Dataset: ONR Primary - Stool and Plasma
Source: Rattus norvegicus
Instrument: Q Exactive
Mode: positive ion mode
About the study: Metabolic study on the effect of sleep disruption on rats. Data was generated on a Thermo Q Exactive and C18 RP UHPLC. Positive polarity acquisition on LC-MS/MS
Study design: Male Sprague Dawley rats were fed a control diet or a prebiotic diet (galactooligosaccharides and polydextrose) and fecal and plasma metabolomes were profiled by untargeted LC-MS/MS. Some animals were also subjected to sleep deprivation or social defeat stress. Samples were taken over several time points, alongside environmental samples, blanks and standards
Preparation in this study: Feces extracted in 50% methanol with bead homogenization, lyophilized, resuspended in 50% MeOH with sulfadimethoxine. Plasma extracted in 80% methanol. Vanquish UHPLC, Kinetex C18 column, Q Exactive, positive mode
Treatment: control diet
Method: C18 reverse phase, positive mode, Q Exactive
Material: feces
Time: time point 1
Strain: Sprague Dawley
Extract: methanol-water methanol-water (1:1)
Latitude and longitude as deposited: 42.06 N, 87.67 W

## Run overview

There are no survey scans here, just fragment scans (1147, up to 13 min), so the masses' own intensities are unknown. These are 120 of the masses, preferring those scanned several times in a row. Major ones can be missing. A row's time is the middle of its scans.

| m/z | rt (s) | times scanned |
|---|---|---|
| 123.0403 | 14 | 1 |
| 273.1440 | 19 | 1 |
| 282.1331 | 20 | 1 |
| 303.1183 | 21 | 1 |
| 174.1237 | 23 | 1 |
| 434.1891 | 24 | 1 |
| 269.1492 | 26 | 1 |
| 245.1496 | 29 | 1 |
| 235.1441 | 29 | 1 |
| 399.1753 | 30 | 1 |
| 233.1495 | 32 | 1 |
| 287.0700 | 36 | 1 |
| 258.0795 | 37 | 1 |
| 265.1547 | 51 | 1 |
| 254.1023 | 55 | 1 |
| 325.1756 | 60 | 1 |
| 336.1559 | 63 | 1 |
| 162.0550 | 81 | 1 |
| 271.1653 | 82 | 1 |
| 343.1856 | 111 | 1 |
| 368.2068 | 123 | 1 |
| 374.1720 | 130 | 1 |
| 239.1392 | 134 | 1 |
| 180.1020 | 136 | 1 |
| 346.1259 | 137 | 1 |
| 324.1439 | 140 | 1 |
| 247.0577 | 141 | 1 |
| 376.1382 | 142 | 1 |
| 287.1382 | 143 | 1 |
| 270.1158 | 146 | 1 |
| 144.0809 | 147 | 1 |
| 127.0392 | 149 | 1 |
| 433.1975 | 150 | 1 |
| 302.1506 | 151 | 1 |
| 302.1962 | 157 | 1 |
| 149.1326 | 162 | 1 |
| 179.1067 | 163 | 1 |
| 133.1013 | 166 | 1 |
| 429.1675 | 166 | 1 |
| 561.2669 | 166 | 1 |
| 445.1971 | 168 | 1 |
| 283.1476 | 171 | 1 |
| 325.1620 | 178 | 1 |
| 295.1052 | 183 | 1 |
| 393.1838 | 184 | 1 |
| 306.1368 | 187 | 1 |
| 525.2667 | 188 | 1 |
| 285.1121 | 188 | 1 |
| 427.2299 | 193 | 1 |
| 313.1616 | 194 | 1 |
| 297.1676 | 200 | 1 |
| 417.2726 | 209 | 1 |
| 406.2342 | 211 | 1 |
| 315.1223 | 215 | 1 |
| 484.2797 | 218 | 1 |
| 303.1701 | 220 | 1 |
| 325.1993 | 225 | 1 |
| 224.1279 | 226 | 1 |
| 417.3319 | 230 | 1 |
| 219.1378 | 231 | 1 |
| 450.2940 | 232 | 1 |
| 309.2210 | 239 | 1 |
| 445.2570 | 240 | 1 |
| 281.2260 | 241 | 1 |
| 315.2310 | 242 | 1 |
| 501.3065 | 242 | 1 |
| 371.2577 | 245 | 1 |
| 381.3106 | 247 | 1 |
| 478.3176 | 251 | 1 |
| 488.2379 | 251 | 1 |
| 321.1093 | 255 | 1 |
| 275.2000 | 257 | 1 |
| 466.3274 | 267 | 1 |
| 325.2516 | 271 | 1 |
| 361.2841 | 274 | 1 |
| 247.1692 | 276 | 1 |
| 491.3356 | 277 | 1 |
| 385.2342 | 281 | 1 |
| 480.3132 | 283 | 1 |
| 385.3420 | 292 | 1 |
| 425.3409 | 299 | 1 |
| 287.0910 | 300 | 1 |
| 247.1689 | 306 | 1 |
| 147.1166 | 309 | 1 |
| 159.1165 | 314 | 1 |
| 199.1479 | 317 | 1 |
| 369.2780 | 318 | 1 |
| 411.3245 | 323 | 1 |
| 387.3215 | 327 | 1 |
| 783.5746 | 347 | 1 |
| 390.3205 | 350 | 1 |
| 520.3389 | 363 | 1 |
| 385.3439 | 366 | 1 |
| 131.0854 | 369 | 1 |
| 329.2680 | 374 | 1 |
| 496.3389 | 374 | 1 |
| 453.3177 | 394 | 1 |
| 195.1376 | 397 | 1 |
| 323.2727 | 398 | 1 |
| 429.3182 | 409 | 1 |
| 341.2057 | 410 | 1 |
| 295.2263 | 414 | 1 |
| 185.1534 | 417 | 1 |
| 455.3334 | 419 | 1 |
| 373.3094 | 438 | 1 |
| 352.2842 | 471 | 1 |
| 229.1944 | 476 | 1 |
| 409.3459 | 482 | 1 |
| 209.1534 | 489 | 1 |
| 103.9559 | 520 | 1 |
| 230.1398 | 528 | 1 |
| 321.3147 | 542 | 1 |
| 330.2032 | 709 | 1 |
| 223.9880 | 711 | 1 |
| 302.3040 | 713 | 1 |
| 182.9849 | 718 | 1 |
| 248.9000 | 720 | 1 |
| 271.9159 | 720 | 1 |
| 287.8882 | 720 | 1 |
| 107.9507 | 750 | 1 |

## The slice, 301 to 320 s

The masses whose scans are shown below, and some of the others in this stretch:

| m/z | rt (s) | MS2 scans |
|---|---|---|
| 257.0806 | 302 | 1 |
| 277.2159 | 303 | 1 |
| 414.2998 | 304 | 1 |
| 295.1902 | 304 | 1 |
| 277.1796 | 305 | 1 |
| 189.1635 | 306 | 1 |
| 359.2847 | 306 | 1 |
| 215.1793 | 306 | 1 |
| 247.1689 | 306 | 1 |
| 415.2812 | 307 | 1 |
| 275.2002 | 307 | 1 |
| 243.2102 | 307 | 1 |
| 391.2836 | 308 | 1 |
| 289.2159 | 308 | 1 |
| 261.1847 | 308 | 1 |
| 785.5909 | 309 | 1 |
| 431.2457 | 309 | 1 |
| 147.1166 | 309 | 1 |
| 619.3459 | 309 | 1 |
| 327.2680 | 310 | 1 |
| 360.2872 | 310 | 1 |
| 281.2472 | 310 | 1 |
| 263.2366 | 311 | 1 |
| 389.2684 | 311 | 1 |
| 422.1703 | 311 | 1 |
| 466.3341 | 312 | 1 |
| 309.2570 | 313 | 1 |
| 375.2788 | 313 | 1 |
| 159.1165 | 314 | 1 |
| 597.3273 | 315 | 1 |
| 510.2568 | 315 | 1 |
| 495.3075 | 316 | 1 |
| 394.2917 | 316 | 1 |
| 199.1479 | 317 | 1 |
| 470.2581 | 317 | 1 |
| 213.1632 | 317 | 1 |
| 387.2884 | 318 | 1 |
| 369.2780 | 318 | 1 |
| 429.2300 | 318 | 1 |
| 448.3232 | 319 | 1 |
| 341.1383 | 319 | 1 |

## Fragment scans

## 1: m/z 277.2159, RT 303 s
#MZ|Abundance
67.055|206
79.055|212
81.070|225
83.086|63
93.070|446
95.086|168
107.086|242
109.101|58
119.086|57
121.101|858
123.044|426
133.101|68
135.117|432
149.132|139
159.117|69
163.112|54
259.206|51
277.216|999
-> Composition C18H29O2+; not identified further. Class: Fatty Acyls.

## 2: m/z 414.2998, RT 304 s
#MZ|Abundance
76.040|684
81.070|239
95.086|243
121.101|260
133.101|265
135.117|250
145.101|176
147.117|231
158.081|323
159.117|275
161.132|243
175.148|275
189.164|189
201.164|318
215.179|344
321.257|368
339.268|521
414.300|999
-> The precursor loses C2H5NO2 (glycine) to 339.268. Putatively Glycoursodeoxycholic acid (C26H43NO5, [M+H-2H2O]+): OC1CC2CC(O)CCC2(C)C2CCC3(C)C(C(C)CCC(=O)NCC(=O)O)CCC3C12

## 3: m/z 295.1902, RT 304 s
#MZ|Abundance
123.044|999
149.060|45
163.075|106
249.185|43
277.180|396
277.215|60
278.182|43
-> C17H27O4+; most likely C17H26O4 as [M+H]+. No structure assigned.
Candidates for C17H26O4 [M+H]+, with the chance of each:
  O=C(O)CCCCCCCCCCc1cc(O)cc(O)c1 (in silico): 20%
  11-(3,4-dihydroxyphenyl)undecanoic acid, O=C(O)CCCCCCCCCCc1ccc(O)c(O)c1: 4%
  something else: 76%

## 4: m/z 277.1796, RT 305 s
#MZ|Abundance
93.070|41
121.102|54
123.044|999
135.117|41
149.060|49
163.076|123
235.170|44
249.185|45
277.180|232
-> Appears at about the same time as scan 3, and together they fit one molecule, C17H26O4, as [M+H]+ there and [M+H-H2O]+ here. So this ion is probably C17H25O3+.

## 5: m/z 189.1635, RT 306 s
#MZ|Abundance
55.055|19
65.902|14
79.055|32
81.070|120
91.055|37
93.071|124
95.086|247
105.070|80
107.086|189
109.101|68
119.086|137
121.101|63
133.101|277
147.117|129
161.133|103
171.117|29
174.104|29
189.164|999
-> Composition C14H21+; not identified further.

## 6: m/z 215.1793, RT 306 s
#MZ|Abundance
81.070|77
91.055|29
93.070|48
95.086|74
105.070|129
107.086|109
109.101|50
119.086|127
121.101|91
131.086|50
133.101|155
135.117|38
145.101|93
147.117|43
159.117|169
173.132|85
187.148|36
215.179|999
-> Fragments: 159.117 C12H15+, 133.101 C10H13+. Composition C16H23+; not identified further. May be an in-source fragment.

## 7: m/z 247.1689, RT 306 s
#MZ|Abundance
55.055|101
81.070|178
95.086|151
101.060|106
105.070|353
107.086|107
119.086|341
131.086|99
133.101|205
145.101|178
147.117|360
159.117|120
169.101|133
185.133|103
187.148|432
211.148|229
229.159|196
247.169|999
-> Composition C16H23O2+; not identified further.

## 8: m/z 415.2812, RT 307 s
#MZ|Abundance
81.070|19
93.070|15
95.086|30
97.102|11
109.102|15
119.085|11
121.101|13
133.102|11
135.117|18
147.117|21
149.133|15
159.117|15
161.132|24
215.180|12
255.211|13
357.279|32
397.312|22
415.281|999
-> Fragment formulas: 357.279 C24H37O2+, 161.132 C12H17+, 95.086 C7H11+. [M+Na]+ of C24H40O4; probably Deoxycholic acid, CC(CCC(=O)O)C1CCC2C3CCC4CC(O)CCC4(C)C3CC(O)C12C or a near isomer. Class: Steroids and steroid derivatives.
Candidates for C24H40O4 [M+Na]+, with the chance of each:
  Deoxycholic acid, CC(CCC(=O)O)C1CCC2C3CCC4CC(O)CCC4(C)C3CC(O)C12C: 11%
  1beta,3alpha-Dihydroxy-5beta-cholan-24-oic Acid, CC(CCC(=O)O)C1CCC2C3CCC4CC(O)CC(O)C4(C)C3CCC12C: 10%
  CC(CCC(=O)O)C1CCC2C3CCC4CC(O)CCC4(C)C3C(O)CC12C: 9%
  COC(=O)CC(C)C1CCC2C3C(O)CC4CC(O)CCC4(C)C3CCC12C: 6%
  CC(CCC(=O)O)C1CCC2C3C(CCC12C)C1(C)CCCCC1CC3(O)O: 6%
  something else: 58%

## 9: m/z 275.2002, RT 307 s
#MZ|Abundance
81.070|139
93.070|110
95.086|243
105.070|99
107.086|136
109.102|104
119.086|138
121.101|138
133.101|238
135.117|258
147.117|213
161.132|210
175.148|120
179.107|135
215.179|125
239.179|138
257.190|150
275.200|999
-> Assigned ions: 135.117 C10H15+, 95.086 C7H11+. Composition C18H27O2+; not identified further.

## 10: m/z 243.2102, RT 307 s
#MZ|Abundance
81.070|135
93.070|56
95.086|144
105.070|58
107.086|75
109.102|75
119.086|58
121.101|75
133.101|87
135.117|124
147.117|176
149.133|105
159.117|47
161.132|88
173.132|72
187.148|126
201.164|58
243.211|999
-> Fragments: 187.148 C14H19+, 147.117 C11H15+, 95.086 C7H11+, 81.070 C6H9+. Composition C18H27+; not identified further.

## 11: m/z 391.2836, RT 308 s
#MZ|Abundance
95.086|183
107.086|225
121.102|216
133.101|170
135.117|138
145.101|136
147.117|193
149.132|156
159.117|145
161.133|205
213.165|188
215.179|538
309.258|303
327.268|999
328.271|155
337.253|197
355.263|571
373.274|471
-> Tentative: 12-Ketolithocholic acid (C24H38O4, [M+H]+), CC(CCC(=O)O)C1CCC2C3CCC4CC(O)CCC4(C)C3CC(=O)C12C, or a close isomer.

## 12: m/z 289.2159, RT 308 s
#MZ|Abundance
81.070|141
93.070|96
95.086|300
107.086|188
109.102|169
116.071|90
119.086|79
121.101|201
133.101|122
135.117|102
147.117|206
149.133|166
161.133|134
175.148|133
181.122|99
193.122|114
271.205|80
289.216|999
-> Fragments: 147.117 C11H15+, 121.101 C9H13+, 107.086 C8H11+, 95.086 C7H11+. Composition C19H29O2+; not identified further.

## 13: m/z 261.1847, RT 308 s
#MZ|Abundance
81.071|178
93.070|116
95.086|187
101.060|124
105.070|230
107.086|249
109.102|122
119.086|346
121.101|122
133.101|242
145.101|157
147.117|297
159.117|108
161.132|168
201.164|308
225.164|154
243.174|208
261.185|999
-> Composition C17H25O2+; not identified further.

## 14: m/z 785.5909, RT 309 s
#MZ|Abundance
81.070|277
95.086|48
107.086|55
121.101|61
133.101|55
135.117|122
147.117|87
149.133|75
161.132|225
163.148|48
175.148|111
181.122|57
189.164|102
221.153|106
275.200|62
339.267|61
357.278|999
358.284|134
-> Appears at about the same time as scan 8, and the two masses fit one molecule, C24H40O4, as [M+Na]+ there and [2M+H]+ here. The ion is then C48H81O8+.

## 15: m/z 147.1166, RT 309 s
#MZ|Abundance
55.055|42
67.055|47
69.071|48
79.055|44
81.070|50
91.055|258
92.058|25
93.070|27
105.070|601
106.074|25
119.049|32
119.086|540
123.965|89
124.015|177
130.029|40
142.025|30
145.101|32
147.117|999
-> Fragment formulas: 119.086 C9H11+, 105.070 C8H9+, 91.055 C7H7+, 81.070 C6H9+. Composition C11H15+; not identified further.

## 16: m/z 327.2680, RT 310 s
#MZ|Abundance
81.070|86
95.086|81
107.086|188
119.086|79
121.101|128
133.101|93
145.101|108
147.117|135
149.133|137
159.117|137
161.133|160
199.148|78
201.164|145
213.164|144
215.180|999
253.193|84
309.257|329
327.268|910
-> Composition C23H35O+; not identified further. Class: Steroids and steroid derivatives.
Candidates for C23H34O [M+H]+, with the chance of each:
  C=C1C=CCC23CCC4C(CCC5CC(O)CCC54C)C2CCC13: 7%
  C#CC(C)C1CCC2C3CC=C4CC(O)CCC4(C)C3CCC12C: 6%
  CC1CC(O)CC2CCC3=C4CCC5CCCCC5C4=CCC3C12: 3%
  something else: 84%

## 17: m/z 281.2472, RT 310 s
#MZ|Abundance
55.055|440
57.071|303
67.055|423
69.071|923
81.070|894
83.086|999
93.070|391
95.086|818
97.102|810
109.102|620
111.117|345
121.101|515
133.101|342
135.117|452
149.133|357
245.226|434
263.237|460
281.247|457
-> Composition C18H33O2+; not identified further. Class: Fatty Acyls.

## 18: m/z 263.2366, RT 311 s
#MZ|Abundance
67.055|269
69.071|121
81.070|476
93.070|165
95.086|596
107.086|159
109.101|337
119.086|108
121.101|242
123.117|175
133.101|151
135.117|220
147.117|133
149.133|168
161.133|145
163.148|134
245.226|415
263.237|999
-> Composition C18H31O+; not identified further. Class: Fatty Acyls.

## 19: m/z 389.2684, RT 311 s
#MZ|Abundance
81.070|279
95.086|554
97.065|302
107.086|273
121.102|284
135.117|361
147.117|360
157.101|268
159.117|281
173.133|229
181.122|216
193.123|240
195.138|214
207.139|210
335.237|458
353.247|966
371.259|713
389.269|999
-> Assigned product ions: 371.259 C24H35O3+, 353.247 C24H33O2+, 335.237 C24H31O+, 95.086 C7H11+. Composition C24H37O4+; not identified further. Class: Steroids and steroid derivatives.

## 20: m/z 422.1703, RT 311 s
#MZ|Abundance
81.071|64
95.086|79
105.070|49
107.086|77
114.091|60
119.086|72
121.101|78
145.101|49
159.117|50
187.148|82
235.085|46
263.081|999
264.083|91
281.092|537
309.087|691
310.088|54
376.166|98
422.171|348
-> Fragment formulas: 376.166 C22H22N3O3+, 309.087 C17H13N2O4+, 281.092 C16H13N2O3+, 263.081 C16H11N2O2+. C23H24N3O5+; most likely C23H23N3O5 as [M+H]+. No structure assigned.

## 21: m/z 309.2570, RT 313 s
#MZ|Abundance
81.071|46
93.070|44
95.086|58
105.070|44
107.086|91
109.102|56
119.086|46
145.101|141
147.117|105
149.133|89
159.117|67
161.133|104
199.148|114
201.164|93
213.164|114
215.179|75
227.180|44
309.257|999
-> Composition C23H33+; not identified further. This ion alone may not settle the call.

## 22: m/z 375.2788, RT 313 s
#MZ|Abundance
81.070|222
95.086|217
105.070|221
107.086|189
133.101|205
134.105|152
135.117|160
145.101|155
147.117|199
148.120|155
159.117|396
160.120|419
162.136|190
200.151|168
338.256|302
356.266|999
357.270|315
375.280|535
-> Fragments with one fitting formula: 159.117 C12H15+, 133.101 C10H13+, 105.070 C8H9+, 95.086 C7H11+, 81.070 C6H9+.

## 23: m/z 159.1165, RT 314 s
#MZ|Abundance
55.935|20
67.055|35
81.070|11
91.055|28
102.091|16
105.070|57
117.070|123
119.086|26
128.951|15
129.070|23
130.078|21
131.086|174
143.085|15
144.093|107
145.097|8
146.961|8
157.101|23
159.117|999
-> Assigned ions: 131.086 C10H11+, 119.086 C9H11+, 117.070 C9H9+, 105.070 C8H9+, 91.055 C7H7+, 67.055 C5H7+. Composition C12H15+; not identified further. May be an in-source fragment.

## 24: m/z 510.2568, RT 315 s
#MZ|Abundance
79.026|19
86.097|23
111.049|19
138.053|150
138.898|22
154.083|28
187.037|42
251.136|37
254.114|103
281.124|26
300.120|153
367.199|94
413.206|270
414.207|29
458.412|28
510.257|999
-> C26H37N3NaO6+; most likely C26H37N3O6 as [M+Na]+. No structure assigned.

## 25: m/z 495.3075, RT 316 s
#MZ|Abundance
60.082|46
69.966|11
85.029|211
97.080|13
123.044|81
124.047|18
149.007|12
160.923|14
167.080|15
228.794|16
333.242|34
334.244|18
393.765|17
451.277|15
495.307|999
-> Fragments with one fitting formula: 123.044 C7H7O2+, 85.029 C4H5O2+.

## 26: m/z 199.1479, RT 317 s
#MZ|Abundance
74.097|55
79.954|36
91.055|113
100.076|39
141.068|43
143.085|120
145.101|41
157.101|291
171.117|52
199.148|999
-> Composition C15H19+; not identified further.

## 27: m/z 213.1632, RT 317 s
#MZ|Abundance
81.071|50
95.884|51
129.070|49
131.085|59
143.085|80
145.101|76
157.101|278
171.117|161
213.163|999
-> Peaks explained: 171.117 C13H15+, 157.101 C12H13+, 145.101 C11H13+. Composition C16H21+; not identified further.
Candidates for C16H22O [M+H-H2O]+, with the chance of each:
  1,4a-dimethyl-2,3,4,9,10,10a-hexahydrophenanthren-1-ol, CC1(O)CCCC2(C)c3ccccc3CCC12: 13%
  1,1,4a-trimethyl-3,4,9,9a-tetrahydro-2H-fluoren-9-ol, CC1(C)CCCC2(C)c3ccccc3C(O)C12: 7%
  2,4a-dimethyl-1,3,4,9,10,10a-hexahydrophenanthren-2-ol, CC1(O)CCC2(C)c3ccccc3CCC2C1: 5%
  something else: 75%

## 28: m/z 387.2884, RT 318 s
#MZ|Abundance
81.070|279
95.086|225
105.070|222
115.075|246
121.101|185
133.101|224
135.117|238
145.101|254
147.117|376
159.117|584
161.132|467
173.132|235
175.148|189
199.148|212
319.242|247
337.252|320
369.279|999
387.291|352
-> Neutral losses: H2O to 369.279. Fragments: 369.279 C25H37O2+, 159.117 C12H15+. [M+H-2H2O]+ of C25H42O5; probably COC(=O)CCC(C)C1CCC2C3C(O)C(O)C4CC(O)CCC4(C)C3CCC12C or a near isomer. Class: Steroids and steroid derivatives.
Candidates, with the chance of each:
  COC(=O)CCC(C)C1CCC2C3C(O)C(O)C4CC(O)CCC4(C)C3CCC12C as [M+H-2H2O]+: 15%
  COC(=O)CCC(C)C1CCC2C3C(O)CC4(O)CC(O)CCC4(C)C3CCC12C as [M+H-2H2O]+: 8%
  COC(=O)CCC(C)C1CCC2C3CC(=O)C4CC(O)CCC4(C)C3CCC12C as [M+H-H2O]+: 4%
  something else: 73%

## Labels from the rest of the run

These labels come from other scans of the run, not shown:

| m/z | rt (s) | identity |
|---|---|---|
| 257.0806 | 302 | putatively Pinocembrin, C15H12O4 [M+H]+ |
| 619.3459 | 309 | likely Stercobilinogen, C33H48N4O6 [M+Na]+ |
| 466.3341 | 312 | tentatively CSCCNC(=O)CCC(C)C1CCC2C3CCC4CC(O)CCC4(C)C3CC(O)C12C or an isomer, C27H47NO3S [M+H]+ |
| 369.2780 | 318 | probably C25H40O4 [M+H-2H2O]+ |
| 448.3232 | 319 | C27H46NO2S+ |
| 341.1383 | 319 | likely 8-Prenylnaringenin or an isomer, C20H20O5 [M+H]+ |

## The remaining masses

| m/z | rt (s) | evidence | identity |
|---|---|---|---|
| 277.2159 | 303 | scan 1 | C18H29O2+ |
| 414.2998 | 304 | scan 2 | putatively Glycoursodeoxycholic acid, C26H43NO5 [M+H-2H2O]+ |
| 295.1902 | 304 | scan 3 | probably C17H26O4 [M+H]+ |
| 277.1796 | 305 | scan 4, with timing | probably [M+H-H2O]+ of the molecule that gives 295.1902 (C17H26O4) |
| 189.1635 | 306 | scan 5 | C14H21+ |
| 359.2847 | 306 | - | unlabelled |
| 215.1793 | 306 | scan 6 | C16H23+ |
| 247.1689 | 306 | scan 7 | C16H23O2+ |
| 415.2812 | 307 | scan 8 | likely Deoxycholic acid or an isomer, C24H40O4 [M+Na]+ |
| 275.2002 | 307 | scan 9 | C18H27O2+ |
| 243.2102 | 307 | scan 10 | C18H27+ |
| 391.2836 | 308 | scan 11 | tentatively 12-Ketolithocholic acid or an isomer, C24H38O4 [M+H]+ |
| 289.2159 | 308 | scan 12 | C19H29O2+ |
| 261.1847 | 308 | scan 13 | C17H25O2+ |
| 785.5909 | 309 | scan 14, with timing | probably [2M+H]+ of the molecule that gives 415.2812 (likely Deoxycholic acid or an isomer) |
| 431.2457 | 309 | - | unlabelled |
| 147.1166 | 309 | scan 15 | C11H15+ |
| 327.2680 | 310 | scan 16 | C23H35O+ |
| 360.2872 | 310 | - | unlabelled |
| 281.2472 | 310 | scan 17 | C18H33O2+ |
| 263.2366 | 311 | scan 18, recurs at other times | C18H31O+ (perhaps background, or a peak's tail) |
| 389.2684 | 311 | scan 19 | C24H37O4+ |
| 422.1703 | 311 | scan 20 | probably C23H23N3O5 [M+H]+ |
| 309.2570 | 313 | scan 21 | probably C23H33+ |
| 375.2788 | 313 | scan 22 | unlabelled |
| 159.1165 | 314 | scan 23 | C12H15+ |
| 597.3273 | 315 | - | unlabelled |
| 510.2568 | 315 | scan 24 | probably C26H37N3O6 [M+Na]+ |
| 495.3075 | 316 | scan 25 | unlabelled |
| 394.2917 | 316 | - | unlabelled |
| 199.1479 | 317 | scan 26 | C15H19+ |
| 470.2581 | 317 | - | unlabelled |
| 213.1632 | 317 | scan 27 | C16H21+ |
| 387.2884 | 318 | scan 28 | likely COC(=O)CCC(C)C1CCC2C3C(O)C(O)C4CC(O)CCC4(C)C3CCC12C or an isomer, C25H42O5 [M+H-2H2O]+ |
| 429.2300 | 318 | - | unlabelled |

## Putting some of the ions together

- At 304 s, 2 masses probably come from one molecule, C17H26O4: 295.1902 [M+H]+ and 277.1796 [M+H-H2O]+.
- At 307 s, 2 masses probably come from one molecule, likely Deoxycholic acid or an isomer (C24H40O4): 415.2812 [M+Na]+ and 785.5909 [2M+H]+.